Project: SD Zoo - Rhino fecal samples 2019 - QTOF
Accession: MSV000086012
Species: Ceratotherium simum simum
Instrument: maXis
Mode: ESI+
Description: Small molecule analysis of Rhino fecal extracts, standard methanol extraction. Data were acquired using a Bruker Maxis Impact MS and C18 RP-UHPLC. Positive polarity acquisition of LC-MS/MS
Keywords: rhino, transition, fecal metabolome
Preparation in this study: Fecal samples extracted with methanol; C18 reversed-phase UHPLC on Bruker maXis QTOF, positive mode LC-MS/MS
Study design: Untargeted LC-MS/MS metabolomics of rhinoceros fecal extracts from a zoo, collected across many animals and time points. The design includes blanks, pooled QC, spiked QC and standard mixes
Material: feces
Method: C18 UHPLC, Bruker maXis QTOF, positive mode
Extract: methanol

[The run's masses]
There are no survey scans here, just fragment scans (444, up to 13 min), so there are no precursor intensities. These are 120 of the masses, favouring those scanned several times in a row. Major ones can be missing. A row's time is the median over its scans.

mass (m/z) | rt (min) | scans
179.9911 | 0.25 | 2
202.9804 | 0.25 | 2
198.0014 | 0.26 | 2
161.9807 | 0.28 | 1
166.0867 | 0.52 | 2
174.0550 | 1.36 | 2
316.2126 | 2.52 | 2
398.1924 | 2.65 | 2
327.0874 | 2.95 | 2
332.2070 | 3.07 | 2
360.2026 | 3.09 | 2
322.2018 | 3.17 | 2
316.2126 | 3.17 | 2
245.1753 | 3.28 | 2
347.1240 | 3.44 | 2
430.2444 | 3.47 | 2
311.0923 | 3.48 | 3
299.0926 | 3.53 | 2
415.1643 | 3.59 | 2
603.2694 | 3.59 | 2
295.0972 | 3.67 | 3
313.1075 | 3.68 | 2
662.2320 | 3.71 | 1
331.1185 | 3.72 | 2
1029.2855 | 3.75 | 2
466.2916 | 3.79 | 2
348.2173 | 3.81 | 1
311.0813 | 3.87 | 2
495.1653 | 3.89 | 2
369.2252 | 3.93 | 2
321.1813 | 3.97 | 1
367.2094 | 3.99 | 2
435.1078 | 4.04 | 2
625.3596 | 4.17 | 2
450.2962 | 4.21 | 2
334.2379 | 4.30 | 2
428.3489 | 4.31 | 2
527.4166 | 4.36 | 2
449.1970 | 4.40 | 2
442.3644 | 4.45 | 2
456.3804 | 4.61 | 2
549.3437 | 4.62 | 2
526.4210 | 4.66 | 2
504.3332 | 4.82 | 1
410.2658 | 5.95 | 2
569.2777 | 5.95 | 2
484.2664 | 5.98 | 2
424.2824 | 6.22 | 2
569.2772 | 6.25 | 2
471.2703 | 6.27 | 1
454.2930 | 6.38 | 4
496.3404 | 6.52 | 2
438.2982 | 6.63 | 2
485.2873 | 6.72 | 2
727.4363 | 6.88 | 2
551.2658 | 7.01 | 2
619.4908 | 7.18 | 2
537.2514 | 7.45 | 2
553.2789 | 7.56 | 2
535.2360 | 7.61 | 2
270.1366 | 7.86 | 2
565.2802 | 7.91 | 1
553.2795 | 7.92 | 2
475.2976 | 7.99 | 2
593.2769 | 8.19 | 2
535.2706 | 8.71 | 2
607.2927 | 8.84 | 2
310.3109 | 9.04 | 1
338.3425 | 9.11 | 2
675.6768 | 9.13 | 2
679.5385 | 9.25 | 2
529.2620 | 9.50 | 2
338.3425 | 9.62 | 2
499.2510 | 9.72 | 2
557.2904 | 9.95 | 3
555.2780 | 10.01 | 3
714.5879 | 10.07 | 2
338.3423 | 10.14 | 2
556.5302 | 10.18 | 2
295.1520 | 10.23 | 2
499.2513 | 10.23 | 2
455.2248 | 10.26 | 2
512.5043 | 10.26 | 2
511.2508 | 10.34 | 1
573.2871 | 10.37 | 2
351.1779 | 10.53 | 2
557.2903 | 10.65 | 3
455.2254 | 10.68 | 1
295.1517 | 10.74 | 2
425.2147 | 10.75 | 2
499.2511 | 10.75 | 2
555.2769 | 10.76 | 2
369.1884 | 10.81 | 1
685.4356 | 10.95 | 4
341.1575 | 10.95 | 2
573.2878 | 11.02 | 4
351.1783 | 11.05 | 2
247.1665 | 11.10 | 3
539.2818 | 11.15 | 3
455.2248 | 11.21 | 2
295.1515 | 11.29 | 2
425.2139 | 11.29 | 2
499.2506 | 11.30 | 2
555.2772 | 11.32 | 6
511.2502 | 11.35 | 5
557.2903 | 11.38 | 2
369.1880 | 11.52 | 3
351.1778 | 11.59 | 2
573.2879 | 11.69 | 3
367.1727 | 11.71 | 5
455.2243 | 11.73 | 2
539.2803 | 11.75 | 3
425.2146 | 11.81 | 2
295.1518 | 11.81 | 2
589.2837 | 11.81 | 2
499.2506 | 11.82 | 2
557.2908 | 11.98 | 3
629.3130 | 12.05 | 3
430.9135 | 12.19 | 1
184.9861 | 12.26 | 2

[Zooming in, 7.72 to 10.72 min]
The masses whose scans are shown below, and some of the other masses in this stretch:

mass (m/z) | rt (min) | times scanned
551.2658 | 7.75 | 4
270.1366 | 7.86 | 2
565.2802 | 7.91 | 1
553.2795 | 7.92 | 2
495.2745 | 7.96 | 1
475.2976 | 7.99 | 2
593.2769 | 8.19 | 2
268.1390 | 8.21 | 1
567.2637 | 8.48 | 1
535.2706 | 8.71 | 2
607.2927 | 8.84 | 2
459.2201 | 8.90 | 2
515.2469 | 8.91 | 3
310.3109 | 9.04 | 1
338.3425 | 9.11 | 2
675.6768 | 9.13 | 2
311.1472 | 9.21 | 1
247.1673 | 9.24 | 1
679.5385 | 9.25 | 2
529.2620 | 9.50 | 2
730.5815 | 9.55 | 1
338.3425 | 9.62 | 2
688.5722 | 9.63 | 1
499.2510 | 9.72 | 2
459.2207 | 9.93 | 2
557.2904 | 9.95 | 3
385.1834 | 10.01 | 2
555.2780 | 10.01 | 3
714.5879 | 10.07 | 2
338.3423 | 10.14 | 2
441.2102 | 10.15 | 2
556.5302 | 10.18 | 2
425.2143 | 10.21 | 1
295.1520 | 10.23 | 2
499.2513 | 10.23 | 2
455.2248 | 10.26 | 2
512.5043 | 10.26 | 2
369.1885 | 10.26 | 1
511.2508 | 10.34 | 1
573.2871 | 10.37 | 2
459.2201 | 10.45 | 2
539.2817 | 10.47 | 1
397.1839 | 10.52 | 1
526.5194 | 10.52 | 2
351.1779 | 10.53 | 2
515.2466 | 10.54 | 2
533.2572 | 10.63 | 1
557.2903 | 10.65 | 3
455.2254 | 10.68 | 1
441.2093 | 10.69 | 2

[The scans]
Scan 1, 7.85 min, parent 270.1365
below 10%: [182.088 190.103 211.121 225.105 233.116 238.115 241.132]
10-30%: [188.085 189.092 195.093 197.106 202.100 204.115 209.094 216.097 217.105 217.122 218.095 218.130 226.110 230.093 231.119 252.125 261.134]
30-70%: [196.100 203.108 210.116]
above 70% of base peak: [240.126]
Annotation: Losses from the precursor: CH2O to 240.126, C2H4O2 to 210.116.

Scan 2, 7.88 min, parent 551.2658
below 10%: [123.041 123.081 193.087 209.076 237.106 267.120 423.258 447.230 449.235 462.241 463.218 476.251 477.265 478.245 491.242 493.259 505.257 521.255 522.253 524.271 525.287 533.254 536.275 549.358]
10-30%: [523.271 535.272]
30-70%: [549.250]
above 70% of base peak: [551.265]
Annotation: Losses from the precursor: CO to 523.271, CH2O to 521.255. Ranked ion formulas (unconfirmed): C33H35N4O4+ 0.33.

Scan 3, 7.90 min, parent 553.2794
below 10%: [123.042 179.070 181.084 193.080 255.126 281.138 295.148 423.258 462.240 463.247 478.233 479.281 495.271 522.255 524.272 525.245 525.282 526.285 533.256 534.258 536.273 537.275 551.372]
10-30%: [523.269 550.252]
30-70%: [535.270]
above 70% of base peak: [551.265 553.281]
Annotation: Losses from the precursor: H2O to 535.270, CH2O to 523.269. Ranked ion formulas (unconfirmed): C30H42NaO8+ 0.29.

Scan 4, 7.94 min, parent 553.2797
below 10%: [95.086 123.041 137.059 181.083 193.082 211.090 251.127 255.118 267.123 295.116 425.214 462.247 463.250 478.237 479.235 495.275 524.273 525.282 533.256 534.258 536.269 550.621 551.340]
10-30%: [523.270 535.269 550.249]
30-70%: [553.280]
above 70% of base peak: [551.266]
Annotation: Losses from the precursor: H2O to 535.269, CH2O to 523.270. Ranked ion formulas (unconfirmed): C30H42NaO8+ 0.29.

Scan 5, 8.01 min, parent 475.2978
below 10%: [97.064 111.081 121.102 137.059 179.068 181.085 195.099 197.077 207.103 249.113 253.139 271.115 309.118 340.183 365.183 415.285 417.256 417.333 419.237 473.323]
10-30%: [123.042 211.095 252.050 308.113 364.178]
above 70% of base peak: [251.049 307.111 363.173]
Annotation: C28H44O4P+; most likely C28H43O4P as [M+H]+. No structure assigned.
Fragment ions: 111.081: C7H11O+; 121.102: C9H13+; 307.111: C16H20O4P+; 363.173: C20H28O4P+; 417.256: C25H38O3P+ (C3H6O lost); 419.237: C24H36O4P+ (C4H8 lost)

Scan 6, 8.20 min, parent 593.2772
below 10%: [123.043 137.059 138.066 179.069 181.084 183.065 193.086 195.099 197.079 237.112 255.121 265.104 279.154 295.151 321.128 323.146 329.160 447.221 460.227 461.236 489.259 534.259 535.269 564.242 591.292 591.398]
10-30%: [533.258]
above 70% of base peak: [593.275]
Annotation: Tentative composition C32H42NaO9+. This scan alone may not settle the call.
Fragment ions: 183.065: C9H11O4+; 265.104: C21H13+; 447.221: C28H31O5+; 461.236: C29H33O5+; 593.275: C32H42NaO9+ precursor

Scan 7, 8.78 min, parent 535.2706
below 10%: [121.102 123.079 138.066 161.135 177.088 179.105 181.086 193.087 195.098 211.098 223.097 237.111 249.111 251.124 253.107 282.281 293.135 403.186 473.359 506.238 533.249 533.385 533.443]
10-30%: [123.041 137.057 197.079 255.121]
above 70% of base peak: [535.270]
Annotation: By mass alone: 161.135 C12H17+, 121.102 C9H13+.

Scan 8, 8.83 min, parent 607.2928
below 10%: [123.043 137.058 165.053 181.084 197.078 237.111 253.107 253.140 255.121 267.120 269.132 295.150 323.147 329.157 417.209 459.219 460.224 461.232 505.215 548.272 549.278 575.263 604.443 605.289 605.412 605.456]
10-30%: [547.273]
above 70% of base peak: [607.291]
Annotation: Tentative composition C36H39N4O5+. This scan alone may not settle the call.
Fragment ions: 267.120: C21H15+; 269.132: C21H17+; 295.150: C23H19+; 323.147: C24H19O+; 329.157: C23H21O2+; 460.224: C27H30N3O4+; 505.215: C32H29N2O4+; 547.273: C34H35N4O3+ (C2H4O2 lost); 607.291: C36H39N4O5+ precursor

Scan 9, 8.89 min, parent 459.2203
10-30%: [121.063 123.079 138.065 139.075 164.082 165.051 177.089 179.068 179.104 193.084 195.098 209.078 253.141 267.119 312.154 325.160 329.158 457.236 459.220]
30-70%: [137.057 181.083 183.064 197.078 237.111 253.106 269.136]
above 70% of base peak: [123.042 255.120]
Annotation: Ranked ion formulas (unconfirmed): C20H36NaO10+ 0.14.

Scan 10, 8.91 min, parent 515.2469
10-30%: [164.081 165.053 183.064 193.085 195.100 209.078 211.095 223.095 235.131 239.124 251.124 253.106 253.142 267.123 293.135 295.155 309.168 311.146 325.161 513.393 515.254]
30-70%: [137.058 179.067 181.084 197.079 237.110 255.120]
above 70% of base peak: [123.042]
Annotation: Tentative composition C21H35N6O9+. This spectrum alone may not be enough to confirm it.
Fragment ions: 211.095: C7H11N6O2+; 251.124: C9H19N2O6+; 295.155: C16H23O5+; 515.254: C21H35N6O9+ precursor

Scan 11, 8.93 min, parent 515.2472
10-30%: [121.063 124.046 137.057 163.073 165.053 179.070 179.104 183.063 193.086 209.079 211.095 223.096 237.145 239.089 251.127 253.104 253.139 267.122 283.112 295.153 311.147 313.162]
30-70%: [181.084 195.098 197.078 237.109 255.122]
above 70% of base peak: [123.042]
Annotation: Tentative composition C21H35N6O9+. This spectrum alone may not be enough to confirm it.
Fragment ions: 121.063: C3H9N2O3+; 211.095: C7H11N6O2+; 237.145: C9H21N2O5+

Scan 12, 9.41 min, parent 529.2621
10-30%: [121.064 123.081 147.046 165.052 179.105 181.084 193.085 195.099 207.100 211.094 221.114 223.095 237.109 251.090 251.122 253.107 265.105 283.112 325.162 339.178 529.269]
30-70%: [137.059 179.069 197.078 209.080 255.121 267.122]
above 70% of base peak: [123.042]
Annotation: Ranked ion formulas (unconfirmed): C24H42NaO11+ 0.14.

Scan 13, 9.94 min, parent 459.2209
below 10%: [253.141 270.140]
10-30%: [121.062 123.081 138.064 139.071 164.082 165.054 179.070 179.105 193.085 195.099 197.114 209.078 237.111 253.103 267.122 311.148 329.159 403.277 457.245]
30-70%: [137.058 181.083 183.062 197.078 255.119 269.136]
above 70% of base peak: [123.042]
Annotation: Tentative composition C20H36NaO10+. Another ion of the same compound would help confirm this.
Fragment ions: 121.062: C6H10NaO+; 123.081: C8H11O+; 165.054: C7H10NaO3+; 179.105: C9H16NaO2+; 183.062: C7H12NaO4+; 197.114: C9H18NaO3+; 253.141: C12H22NaO4+; 267.122: C12H20NaO5+; 269.136: C12H22NaO5+; 311.148: C14H24NaO6+

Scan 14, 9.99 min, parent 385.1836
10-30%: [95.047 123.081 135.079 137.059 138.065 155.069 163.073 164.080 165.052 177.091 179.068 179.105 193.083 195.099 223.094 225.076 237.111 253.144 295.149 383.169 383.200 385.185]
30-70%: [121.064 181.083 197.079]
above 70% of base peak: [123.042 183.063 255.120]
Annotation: Tentative composition C17H30NaO8+.
Fragment ions: 95.047: C4H8NaO+; 121.064: C6H10NaO+; 123.081: C8H11O+; 135.079: C7H12NaO+; 155.069: C6H12NaO3+; 163.073: C8H12NaO2+; 165.052: C7H10NaO3+; 179.105: C9H16NaO2+; 183.063: C7H12NaO4+; 223.094: C10H16NaO4+; 225.076: C9H14NaO5+; 385.185: C17H30NaO8+ precursor

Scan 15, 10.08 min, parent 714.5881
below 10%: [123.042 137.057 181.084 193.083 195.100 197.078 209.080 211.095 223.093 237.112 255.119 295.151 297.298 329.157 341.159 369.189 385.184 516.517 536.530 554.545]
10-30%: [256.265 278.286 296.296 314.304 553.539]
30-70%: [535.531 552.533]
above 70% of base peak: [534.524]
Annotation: Likely the lipid HexCer 35:1;O2 (C41H79NO8, [M+H]+).
Fragment ions: 256.265: C16H34NO+; 278.286: C19H36N+; 296.296: C19H38NO+; 516.517: C35H66NO+; 534.524: C35H68NO2+; 535.531: C39H67+; 553.539: C39H69O+

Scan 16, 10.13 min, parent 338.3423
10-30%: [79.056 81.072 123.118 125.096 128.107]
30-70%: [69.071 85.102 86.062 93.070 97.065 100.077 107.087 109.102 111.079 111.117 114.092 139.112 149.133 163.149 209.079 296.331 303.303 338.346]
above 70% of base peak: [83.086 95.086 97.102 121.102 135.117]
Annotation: C22H44NO+; most likely C22H43NO as [M+H]+. No structure assigned.
Fragment ions: 69.071: C5H9+; 79.056: C6H7+; 83.086: C6H11+; 85.102: C6H13+; 86.062: C4H8NO+; 93.070: C7H9+; 95.086: C7H11+; 97.065: C6H9O+; 97.102: C7H13+; 100.077: C5H10NO+; 109.102: C8H13+; 111.117: C8H15+; 114.092: C6H12NO+; 121.102: C9H13+; 123.118: C9H15+; 125.096: C8H13O+; 128.107: C7H14NO+; 135.117: C10H15+; 139.112: C9H15O+; 149.133: C11H17+; 163.149: C12H19+; 296.331: C20H42N+ (C2H2O lost); 338.346: C22H44NO+ precursor

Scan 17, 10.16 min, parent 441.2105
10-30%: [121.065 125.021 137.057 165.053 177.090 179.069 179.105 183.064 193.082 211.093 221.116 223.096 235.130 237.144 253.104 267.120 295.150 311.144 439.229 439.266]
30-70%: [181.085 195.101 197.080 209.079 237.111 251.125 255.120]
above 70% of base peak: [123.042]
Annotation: C20H34NaO9+; most likely C20H34O9 as [M+Na]+. No structure assigned. This scan alone may not settle the call.
Fragment ions: 121.065: C8H9O+; 125.021: C4H6NaO3+; 165.053: C7H10NaO3+; 177.090: C9H14NaO2+; 179.105: C9H16NaO2+; 183.064: C7H12NaO4+; 221.116: C11H18NaO3+; 251.125: C12H20NaO4+; 253.104: C11H18NaO5+; 267.120: C12H20NaO5+

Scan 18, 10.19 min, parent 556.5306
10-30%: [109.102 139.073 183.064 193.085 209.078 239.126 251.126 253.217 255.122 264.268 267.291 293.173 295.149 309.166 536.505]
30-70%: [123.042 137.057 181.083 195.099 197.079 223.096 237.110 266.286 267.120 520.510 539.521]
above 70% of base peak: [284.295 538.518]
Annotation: Tentatively the lipid Cer 34:0;O3 (C34H69NO4, [M+H]+).

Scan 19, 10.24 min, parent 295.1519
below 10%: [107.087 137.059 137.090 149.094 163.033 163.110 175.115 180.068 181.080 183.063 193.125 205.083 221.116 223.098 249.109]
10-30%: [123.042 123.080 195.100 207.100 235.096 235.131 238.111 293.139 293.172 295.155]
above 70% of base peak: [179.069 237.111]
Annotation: Tentative composition C14H24NaO5+.
Fragment ions: 107.087: C8H11+; 149.094: C8H14NaO+; 163.110: C9H16NaO+; 183.063: C7H12NaO4+; 207.100: C10H16NaO3+ (C4H8O2 lost); 221.116: C11H18NaO3+ (C3H6O2 lost); 235.096: C11H16NaO4+ (C3H8O lost); 249.109: C12H18NaO4+ (C2H6O lost); 295.155: C14H24NaO5+ precursor
Possible structures for C14H24O5 [M+Na]+ (probability): 1,2-bis[(4S)-2,2-dimethyl-1,3-dioxolan-4-yl]but-3-en-2-ol, C=CC(O)(CC1COC(C)(C)O1)C1COC(C)(C)O1 (0.16); not listed (0.84)

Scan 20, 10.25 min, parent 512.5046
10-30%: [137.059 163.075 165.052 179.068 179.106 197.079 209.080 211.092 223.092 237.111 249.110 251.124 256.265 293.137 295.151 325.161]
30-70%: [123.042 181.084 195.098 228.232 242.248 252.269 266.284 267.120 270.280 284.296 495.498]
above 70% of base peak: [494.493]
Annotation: Tentatively the lipid Cer 32:0;O2 (C32H65NO3, [M+H]+).

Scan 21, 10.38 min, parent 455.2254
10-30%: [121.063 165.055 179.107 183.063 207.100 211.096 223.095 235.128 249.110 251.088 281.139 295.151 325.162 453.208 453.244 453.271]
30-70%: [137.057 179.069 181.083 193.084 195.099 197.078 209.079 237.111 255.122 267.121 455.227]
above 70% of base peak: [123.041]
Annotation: C21H36NaO9+; most likely C21H36O9 as [M+Na]+. No structure assigned. This scan alone may not settle the call.
Fragment ions: 121.063: C6H10NaO+; 165.055: C9H9O3+; 179.107: C11H15O2+; 183.063: C7H12NaO4+; 207.100: C10H16NaO3+; 223.095: C10H16NaO4+; 249.110: C12H18NaO4+; 251.088: C11H16NaO5+; 267.121: C12H20NaO5+; 325.162: C15H26NaO6+; 455.227: C21H36NaO9+ precursor

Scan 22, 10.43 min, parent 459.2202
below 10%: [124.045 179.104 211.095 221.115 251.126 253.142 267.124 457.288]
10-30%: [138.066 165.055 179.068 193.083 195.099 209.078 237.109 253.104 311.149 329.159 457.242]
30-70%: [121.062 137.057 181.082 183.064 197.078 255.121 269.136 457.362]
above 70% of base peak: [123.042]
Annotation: Tentative composition C20H36NaO10+. Another ion of the same compound would help confirm this.
Fragment ions: 121.062: C6H10NaO+; 165.055: C9H9O3+; 179.104: C9H16NaO2+; 183.064: C7H12NaO4+; 211.095: C9H16NaO4+; 221.115: C11H18NaO3+; 251.126: C12H20NaO4+; 253.104: C11H18NaO5+; 253.142: C12H22NaO4+; 269.136: C12H22NaO5+; 311.149: C14H24NaO6+

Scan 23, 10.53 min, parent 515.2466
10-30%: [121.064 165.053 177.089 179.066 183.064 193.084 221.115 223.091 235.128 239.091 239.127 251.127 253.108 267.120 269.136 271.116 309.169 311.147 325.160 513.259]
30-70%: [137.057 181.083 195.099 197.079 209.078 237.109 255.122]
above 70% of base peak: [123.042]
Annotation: Tentative composition C23H40NaO11+. This scan alone may not settle the call.
Fragment ions: 165.053: C7H10NaO3+; 177.089: C9H14NaO2+; 183.064: C7H12NaO4+; 221.115: C11H18NaO3+; 239.091: C10H16NaO5+; 271.116: C11H20NaO6+; 311.147: C14H24NaO6+

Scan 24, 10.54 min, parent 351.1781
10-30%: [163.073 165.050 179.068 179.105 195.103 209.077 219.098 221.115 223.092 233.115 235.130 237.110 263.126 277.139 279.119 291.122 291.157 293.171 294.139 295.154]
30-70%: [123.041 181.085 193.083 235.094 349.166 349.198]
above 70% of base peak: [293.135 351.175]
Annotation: Losses from the precursor: C2H4O2 to 291.157.

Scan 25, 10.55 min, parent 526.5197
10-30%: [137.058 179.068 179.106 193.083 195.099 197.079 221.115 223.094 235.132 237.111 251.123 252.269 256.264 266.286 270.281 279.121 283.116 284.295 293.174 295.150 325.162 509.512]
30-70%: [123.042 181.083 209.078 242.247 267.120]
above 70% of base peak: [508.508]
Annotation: Tentative composition C33H68NO3+. Some main peaks are unassigned, so the spectrum may be mixed.

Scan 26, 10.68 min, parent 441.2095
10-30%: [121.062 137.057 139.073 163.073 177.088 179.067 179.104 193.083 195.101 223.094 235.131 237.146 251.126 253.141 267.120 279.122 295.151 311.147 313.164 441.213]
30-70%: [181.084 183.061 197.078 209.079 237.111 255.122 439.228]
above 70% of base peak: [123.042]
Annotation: C20H34NaO9+; most likely C20H34O9 as [M+Na]+. No structure assigned. This scan alone may not settle the call.
Fragment ions: 121.062: C6H10NaO+; 139.073: C6H12NaO2+; 163.073: C8H12NaO2+; 177.088: C9H14NaO2+; 179.104: C9H16NaO2+; 223.094: C10H16NaO4+; 237.146: C12H22NaO3+; 251.126: C12H20NaO4+; 253.141: C12H22NaO4+; 267.120: C12H20NaO5+; 279.122: C13H20NaO5+; 295.151: C14H24NaO5+; 311.147: C14H24NaO6+; 441.213: C20H34NaO9+ precursor

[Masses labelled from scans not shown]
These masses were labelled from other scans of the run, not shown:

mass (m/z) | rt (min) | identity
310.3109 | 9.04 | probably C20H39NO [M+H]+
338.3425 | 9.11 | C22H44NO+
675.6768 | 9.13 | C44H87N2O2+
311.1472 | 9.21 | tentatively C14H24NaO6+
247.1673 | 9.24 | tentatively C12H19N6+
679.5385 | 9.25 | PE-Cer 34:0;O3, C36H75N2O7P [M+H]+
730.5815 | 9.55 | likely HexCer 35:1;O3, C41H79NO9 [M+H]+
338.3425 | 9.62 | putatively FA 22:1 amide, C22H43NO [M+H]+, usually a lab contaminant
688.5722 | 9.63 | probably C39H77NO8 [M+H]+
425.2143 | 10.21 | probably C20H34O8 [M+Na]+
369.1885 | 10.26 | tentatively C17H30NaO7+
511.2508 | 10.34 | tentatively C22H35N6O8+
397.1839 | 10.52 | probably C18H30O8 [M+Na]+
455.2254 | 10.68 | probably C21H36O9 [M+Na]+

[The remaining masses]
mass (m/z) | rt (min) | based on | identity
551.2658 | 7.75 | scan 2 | unassigned
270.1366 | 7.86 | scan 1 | unassigned
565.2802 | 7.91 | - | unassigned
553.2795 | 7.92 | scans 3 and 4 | unassigned
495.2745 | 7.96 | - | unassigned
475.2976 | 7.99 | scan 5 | probably C28H43O4P [M+H]+
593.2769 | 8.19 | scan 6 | tentatively C32H42NaO9+
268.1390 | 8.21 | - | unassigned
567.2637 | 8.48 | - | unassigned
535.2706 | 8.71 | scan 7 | unassigned
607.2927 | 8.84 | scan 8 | tentatively C36H39N4O5+
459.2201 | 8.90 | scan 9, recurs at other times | unassigned (perhaps background, or a peak's tail)
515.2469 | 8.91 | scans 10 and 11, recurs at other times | tentatively C21H35N6O9+ (perhaps background, or a peak's tail)
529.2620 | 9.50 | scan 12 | unassigned
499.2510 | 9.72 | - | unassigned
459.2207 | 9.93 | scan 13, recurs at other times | tentatively C20H36NaO10+ (perhaps background, or a peak's tail)
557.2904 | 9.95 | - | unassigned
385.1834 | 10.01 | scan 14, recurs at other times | tentatively C17H30NaO8+ (perhaps background, or a peak's tail)
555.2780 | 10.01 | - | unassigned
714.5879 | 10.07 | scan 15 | likely HexCer 35:1;O2, C41H79NO8 [M+H]+
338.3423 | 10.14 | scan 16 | probably C22H43NO [M+H]+
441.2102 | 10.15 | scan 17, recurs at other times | probably C20H34O9 [M+Na]+ (perhaps background, or a peak's tail)
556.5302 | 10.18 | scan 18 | tentatively Cer 34:0;O3, C34H69NO4 [M+H]+
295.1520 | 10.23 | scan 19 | tentatively C14H24NaO5+
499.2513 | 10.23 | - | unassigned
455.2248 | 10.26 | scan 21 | probably C21H36O9 [M+Na]+
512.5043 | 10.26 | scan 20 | tentatively Cer 32:0;O2, C32H65NO3 [M+H]+
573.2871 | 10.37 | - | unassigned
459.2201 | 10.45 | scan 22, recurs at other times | tentatively C20H36NaO10+ (perhaps background, or a peak's tail)
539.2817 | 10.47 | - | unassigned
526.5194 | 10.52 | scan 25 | tentatively C33H68NO3+ (the spectrum may be mixed)
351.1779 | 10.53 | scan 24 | unassigned
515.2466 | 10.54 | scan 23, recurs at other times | tentatively C23H40NaO11+ (perhaps background, or a peak's tail)
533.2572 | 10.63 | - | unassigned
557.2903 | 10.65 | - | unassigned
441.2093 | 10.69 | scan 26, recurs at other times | probably C20H34O9 [M+Na]+ (perhaps background, or a peak's tail)